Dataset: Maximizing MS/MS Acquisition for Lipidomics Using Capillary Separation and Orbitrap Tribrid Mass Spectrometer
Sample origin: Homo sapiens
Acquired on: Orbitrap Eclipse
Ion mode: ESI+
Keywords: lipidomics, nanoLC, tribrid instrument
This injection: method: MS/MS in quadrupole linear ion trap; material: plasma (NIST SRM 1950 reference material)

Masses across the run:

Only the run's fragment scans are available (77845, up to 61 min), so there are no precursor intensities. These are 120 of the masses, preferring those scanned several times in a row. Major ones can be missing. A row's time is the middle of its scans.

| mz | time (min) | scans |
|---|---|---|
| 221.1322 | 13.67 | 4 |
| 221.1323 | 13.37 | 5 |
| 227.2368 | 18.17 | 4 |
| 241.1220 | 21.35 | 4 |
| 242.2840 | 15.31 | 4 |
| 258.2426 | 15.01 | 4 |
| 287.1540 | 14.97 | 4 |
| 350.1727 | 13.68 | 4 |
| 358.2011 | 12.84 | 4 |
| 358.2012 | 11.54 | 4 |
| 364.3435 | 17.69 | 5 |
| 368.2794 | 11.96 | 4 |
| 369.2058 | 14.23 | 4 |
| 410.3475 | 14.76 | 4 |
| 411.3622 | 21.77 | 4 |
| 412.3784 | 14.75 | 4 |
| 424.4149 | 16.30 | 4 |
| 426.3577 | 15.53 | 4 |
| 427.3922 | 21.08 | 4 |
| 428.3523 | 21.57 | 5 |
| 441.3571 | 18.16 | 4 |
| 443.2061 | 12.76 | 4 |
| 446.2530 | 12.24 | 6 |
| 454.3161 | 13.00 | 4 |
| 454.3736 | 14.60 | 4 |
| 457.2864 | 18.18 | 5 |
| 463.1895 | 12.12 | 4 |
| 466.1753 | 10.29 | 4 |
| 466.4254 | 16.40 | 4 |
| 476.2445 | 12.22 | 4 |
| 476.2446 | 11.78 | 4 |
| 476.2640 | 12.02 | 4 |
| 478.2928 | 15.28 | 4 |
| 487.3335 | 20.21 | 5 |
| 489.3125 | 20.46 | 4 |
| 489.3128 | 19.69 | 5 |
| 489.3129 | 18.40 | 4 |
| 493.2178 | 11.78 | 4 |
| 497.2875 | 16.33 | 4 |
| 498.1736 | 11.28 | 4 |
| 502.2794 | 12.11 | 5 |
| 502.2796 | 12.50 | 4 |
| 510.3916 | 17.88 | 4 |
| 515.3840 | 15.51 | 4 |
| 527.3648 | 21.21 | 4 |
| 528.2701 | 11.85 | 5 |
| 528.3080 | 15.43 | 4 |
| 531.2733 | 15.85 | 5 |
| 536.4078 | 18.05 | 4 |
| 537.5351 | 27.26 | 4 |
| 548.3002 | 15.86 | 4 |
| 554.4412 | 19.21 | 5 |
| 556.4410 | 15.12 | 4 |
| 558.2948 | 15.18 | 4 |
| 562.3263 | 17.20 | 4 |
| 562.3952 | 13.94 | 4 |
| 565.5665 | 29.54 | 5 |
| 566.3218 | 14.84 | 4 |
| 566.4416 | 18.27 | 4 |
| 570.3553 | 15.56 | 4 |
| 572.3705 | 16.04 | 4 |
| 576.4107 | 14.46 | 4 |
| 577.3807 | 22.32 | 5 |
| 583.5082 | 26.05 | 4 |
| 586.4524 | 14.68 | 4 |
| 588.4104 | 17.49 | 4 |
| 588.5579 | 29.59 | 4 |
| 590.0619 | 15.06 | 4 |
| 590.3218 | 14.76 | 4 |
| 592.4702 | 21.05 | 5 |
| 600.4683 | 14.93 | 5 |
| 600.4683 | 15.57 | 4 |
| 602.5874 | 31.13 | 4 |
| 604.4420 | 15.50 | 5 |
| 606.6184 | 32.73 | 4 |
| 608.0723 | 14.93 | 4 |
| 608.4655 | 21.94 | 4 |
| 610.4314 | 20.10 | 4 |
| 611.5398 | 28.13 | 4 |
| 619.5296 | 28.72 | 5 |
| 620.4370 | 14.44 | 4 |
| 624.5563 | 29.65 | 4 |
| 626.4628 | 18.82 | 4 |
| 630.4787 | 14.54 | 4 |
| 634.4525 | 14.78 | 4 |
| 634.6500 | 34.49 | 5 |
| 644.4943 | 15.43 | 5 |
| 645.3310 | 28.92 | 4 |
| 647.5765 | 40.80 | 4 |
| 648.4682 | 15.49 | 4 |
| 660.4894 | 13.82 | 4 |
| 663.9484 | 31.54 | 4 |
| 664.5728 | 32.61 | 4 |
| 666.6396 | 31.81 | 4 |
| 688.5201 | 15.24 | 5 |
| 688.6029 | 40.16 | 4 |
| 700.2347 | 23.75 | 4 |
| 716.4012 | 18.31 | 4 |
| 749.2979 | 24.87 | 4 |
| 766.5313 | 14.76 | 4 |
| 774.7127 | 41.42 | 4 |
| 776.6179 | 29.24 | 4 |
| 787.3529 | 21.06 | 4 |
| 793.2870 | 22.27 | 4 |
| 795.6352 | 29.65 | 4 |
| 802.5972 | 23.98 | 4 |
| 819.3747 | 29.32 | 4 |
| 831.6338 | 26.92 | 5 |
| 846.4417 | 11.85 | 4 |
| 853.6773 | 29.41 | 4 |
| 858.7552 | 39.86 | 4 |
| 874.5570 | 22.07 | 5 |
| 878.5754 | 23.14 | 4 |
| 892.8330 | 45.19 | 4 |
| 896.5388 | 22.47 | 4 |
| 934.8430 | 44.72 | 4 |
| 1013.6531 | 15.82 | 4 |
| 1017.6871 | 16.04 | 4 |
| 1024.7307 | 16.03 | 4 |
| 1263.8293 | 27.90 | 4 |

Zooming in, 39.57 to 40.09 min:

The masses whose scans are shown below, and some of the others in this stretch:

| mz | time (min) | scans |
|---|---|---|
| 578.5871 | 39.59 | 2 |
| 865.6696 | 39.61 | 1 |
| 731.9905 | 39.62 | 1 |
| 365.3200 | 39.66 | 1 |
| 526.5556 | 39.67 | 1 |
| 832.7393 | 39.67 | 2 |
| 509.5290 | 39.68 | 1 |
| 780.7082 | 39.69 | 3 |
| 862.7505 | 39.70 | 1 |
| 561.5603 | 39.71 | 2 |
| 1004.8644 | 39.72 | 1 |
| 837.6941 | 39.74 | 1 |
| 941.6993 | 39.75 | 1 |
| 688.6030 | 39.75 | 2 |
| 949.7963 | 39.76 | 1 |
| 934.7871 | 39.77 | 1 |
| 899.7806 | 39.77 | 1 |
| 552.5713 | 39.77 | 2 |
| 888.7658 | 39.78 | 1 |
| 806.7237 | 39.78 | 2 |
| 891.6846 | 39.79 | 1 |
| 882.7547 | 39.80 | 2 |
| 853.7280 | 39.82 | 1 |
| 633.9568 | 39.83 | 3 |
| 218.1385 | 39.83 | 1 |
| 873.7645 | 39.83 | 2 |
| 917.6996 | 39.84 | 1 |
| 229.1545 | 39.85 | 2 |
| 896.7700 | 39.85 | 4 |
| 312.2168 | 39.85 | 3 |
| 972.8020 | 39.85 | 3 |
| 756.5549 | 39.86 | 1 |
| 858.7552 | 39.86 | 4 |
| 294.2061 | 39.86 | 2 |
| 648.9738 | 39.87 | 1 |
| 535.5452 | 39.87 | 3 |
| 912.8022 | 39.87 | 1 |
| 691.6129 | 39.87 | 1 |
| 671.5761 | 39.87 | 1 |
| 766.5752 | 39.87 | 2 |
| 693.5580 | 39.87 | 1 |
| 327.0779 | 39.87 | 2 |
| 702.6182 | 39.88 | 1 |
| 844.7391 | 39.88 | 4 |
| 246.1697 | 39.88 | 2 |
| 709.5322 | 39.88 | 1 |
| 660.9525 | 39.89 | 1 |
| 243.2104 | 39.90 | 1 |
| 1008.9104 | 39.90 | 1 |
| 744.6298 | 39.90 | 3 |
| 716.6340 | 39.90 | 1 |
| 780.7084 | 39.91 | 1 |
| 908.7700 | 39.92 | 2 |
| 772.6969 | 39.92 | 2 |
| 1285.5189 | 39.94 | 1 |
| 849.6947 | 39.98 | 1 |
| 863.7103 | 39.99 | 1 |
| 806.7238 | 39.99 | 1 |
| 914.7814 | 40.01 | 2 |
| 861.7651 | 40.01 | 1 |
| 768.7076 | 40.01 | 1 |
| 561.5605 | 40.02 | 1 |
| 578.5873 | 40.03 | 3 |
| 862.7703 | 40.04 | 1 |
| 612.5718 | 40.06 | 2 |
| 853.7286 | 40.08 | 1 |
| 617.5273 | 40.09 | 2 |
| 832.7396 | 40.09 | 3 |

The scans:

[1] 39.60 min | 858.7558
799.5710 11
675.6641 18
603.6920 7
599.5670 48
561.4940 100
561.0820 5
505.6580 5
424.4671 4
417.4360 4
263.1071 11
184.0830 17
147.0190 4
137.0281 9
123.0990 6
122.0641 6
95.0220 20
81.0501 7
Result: The ion is C54H100NO6+. Class: Glycerolipids.
Annotated peaks:
  675.6641 C45H87O3+

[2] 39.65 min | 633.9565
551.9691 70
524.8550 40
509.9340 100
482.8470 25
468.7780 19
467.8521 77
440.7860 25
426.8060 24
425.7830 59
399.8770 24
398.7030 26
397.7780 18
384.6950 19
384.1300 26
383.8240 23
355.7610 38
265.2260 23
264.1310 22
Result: Reads as inorganic or metal-containing ion.

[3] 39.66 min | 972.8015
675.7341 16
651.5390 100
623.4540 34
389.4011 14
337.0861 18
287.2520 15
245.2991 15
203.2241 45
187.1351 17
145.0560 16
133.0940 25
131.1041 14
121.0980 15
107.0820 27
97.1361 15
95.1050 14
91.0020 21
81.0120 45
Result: The ion is C63H106NO6+.

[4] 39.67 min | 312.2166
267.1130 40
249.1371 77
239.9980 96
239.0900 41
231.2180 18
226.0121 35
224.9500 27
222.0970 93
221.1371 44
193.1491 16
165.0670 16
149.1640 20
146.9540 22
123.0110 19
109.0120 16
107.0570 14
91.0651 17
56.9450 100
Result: Ion formula probably C17H30NO4+. This scan alone may not settle the call. Much of the strong signal is not assigned to this ion.

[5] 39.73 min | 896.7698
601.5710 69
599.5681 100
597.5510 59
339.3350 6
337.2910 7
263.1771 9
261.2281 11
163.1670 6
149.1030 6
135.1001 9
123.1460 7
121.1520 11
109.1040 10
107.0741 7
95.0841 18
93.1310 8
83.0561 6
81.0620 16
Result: Ion formula probably C57H102NO6+.

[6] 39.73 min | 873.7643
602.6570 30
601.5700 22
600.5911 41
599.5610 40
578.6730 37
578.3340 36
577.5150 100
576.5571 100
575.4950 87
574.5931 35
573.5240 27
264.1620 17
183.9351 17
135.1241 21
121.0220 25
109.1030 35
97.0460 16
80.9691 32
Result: Ion formula probably C54H101N2O6+. Another ion of the same compound would help confirm this.

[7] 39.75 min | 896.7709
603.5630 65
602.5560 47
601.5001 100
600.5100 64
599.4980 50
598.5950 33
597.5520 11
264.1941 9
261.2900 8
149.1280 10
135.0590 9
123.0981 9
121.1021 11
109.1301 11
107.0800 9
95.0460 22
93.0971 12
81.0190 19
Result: Lipid: TG 54:6 (C57H98O6, [M+NH4]+).
Annotated peaks:
  600.5100 C39H68O4+•
  264.1941 C16H26NO2+

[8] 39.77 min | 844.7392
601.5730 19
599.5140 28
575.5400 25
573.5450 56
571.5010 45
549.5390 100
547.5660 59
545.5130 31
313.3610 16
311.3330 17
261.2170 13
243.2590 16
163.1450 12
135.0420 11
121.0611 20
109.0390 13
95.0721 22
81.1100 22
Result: The ion is C53H98NO6+. Class: Glycerolipids.
Annotated peaks:
  601.5730 C37H77O5+
  575.5400 C38H71O3+
  573.5450 C35H73O5+
  549.5390 C40H69+
  545.5130 C33H69O5+

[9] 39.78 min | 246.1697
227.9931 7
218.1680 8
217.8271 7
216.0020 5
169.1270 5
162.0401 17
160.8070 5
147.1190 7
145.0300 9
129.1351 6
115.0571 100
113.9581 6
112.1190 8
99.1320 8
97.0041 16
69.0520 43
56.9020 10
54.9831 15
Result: Ion formula probably C12H24NO4+. Much of the strong signal is not assigned to this ion.

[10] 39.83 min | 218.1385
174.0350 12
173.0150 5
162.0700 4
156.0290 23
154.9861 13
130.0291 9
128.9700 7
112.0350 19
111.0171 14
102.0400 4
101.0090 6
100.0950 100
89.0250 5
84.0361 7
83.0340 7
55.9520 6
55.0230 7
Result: Ion formula probably C10H20NO4+. This scan alone may not settle the call. Much of the strong signal is not assigned to this ion.

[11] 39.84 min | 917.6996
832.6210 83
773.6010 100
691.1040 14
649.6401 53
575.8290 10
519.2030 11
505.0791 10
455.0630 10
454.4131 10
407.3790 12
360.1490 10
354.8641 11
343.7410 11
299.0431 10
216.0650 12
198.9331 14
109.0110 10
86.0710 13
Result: Ion formula probably C57H98KO6+. Another ion of the same compound would help confirm this.

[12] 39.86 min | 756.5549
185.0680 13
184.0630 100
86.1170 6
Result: The ion is C42H79NO8P+. This scan alone may not settle the call.

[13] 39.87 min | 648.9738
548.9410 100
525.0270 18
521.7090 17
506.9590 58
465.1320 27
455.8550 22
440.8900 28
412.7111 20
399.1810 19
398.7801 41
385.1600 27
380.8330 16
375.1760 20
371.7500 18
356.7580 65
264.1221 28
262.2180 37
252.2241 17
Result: Reads as inorganic or metal-containing ion.

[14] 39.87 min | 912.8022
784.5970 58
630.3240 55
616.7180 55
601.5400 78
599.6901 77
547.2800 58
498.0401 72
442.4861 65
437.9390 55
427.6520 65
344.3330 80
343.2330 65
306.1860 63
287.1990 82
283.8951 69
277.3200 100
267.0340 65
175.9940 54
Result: Ion formula probably C58H106NO6+.

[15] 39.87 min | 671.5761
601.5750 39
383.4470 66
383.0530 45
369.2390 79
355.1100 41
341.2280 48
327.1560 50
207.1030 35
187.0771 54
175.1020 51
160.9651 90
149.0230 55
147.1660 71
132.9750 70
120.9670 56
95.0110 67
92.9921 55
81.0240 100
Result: Ion formula probably C47H75O2+. Another ion of the same compound would help confirm this.

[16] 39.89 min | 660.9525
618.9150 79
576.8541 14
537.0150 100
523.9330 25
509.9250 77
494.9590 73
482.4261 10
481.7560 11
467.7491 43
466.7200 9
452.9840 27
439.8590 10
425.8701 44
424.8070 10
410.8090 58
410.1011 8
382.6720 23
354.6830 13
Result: Reads as inorganic or metal-containing ion.

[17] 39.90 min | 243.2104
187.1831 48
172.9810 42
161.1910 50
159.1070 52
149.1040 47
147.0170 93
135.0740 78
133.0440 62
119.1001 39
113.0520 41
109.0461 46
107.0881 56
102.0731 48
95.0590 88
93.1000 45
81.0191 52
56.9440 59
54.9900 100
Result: Formula: undetermined. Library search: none.

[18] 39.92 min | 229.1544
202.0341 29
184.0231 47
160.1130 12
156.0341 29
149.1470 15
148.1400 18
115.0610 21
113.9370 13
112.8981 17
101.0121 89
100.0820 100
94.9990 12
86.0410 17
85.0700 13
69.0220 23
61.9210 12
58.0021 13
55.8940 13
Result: Ion formula probably C11H21N2O3+. This scan alone may not settle the call. Much of the strong signal is not assigned to this ion.

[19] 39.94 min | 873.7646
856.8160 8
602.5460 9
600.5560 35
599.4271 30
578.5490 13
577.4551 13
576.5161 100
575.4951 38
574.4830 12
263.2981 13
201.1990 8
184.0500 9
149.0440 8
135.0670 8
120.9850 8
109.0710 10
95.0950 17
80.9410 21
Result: Ion formula probably C54H101N2O6+. Another ion of the same compound would help confirm this.
Annotated peaks:
  600.5560 C36H74NO5+
  578.5490 C37H72NO3+
  577.4551 C34H61N2O5+
  576.5161 C33H70NO6+
  574.4830 C36H64NO4+
  149.0440 C5H9O5+

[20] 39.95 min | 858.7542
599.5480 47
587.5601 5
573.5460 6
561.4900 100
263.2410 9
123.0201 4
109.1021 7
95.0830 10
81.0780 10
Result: The ion is C54H100NO6+.

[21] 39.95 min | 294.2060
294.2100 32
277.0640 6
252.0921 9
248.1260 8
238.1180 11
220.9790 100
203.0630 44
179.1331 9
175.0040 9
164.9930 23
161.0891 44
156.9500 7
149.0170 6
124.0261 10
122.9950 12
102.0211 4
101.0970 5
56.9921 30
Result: The ion is C17H28NO3+. This scan alone may not settle the call. Much of the strong signal is not assigned to this ion.

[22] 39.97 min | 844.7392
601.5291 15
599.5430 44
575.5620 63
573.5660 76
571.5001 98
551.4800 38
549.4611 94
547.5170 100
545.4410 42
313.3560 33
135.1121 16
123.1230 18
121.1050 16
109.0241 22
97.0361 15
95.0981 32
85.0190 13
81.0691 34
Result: Ion formula probably C53H98NO6+.

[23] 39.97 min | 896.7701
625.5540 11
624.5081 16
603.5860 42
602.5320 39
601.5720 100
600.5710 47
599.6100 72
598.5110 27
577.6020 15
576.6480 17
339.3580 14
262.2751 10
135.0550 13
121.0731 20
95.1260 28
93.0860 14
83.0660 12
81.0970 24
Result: The ion is C57H102NO6+.

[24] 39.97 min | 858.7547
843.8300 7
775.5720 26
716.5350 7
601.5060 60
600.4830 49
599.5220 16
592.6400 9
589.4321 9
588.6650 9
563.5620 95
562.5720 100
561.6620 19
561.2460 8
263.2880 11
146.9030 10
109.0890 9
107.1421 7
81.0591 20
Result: Ion formula probably C54H100NO6+.

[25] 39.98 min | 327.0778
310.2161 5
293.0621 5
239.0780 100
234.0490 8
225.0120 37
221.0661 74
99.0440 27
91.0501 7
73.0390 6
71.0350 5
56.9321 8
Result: Formula: undetermined. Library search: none.

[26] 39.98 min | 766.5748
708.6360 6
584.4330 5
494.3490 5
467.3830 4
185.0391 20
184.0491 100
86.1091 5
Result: Ion formula probably C44H81NO7P+.
Annotated peaks:
  467.3830 C25H56O5P+

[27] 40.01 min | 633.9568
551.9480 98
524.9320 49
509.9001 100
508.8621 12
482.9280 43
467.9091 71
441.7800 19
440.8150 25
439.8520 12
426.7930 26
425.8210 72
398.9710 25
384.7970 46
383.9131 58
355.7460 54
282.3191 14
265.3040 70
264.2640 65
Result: Reads as inorganic or metal-containing ion.

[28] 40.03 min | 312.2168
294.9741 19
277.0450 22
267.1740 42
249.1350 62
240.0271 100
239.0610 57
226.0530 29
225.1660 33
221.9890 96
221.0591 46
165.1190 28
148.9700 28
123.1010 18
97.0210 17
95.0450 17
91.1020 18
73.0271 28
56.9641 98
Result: Ion formula probably C17H30NO4+. This scan alone may not settle the call. Much of the strong signal is not assigned to this ion.

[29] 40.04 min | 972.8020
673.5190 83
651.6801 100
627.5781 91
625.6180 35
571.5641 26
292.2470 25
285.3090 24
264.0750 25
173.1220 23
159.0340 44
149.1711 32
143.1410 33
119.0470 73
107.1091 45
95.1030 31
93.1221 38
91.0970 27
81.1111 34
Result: The ion is C63H106NO6+. Much of the strong signal is not assigned to this ion.

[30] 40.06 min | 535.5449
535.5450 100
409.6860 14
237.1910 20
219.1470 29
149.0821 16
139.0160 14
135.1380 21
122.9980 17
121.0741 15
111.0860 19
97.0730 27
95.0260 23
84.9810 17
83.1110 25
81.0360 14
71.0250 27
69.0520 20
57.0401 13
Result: Formula: undetermined. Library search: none.

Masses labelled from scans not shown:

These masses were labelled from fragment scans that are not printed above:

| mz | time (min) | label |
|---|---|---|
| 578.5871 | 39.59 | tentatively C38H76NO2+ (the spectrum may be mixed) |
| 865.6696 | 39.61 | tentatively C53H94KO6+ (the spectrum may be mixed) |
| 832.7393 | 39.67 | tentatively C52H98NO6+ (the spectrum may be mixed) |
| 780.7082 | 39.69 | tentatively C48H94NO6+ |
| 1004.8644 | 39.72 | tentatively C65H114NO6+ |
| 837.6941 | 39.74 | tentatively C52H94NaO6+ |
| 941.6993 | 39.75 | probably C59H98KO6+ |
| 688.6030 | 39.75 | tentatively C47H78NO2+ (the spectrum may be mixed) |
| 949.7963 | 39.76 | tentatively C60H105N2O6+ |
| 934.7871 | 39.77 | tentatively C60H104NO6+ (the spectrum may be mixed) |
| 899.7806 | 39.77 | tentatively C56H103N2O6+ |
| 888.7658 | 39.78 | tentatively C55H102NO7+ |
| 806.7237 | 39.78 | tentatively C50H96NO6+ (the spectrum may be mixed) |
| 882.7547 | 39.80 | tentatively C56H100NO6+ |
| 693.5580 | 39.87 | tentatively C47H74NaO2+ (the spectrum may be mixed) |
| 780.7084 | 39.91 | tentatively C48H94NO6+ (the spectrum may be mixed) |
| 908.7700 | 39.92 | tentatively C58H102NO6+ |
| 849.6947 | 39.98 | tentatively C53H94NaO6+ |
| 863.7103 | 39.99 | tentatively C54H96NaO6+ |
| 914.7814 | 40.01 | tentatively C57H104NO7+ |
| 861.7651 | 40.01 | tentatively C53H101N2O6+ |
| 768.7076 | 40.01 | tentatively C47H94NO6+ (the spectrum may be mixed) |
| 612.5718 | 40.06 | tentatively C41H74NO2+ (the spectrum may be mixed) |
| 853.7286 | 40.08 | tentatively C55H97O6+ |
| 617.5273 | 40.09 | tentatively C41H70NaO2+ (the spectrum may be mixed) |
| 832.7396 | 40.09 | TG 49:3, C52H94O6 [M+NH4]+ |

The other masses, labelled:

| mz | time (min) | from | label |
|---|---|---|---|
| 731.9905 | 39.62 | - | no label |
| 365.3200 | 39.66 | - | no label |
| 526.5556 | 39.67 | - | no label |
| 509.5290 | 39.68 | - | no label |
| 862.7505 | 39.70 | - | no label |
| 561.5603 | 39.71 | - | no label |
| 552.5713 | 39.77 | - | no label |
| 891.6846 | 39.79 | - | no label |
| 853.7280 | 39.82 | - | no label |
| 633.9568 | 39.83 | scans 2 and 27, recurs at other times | probably an inorganic or metal-containing ion (perhaps background, or a peak's tail) |
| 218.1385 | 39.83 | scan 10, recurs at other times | tentatively C10H20NO4+ (the spectrum may be mixed) (perhaps background, or a peak's tail) |
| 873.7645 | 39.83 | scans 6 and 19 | tentatively C54H101N2O6+ |
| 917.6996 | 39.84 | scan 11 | tentatively C57H98KO6+ |
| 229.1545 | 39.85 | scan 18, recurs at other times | tentatively C11H21N2O3+ (the spectrum may be mixed) (perhaps background, or a peak's tail) |
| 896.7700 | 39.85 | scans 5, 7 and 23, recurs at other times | TG 54:6, C57H98O6 [M+NH4]+ (perhaps background, or a peak's tail) |
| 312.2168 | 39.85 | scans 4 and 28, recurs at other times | tentatively C17H30NO4+ (the spectrum may be mixed) (perhaps background, or a peak's tail) |
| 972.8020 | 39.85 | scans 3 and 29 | probably C63H106NO6+ |
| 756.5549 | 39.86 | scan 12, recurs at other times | probably C42H79NO8P+ (perhaps background, or a peak's tail) |
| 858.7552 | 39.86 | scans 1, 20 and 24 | C54H100NO6+ |
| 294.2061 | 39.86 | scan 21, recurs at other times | probably C17H28NO3+ (the spectrum may be mixed) (perhaps background, or a peak's tail) |
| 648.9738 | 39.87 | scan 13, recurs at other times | probably an inorganic or metal-containing ion (perhaps background, or a peak's tail) |
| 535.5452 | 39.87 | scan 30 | no label |
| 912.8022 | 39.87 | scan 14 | tentatively C58H106NO6+ |
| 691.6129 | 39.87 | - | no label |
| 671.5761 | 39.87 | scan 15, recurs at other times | tentatively C47H75O2+ (perhaps background, or a peak's tail) |
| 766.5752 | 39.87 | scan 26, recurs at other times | tentatively C44H81NO7P+ (perhaps background, or a peak's tail) |
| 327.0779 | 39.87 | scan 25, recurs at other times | no label (perhaps background, or a peak's tail) |
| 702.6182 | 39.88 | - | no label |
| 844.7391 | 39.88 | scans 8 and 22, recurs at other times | C53H98NO6+ (perhaps background, or a peak's tail) |
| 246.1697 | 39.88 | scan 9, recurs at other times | tentatively C12H24NO4+ (the spectrum may be mixed) (perhaps background, or a peak's tail) |
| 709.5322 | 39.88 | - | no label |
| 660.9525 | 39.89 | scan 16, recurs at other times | probably an inorganic or metal-containing ion (perhaps background, or a peak's tail) |
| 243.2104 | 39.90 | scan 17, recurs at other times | no label (perhaps background, or a peak's tail) |
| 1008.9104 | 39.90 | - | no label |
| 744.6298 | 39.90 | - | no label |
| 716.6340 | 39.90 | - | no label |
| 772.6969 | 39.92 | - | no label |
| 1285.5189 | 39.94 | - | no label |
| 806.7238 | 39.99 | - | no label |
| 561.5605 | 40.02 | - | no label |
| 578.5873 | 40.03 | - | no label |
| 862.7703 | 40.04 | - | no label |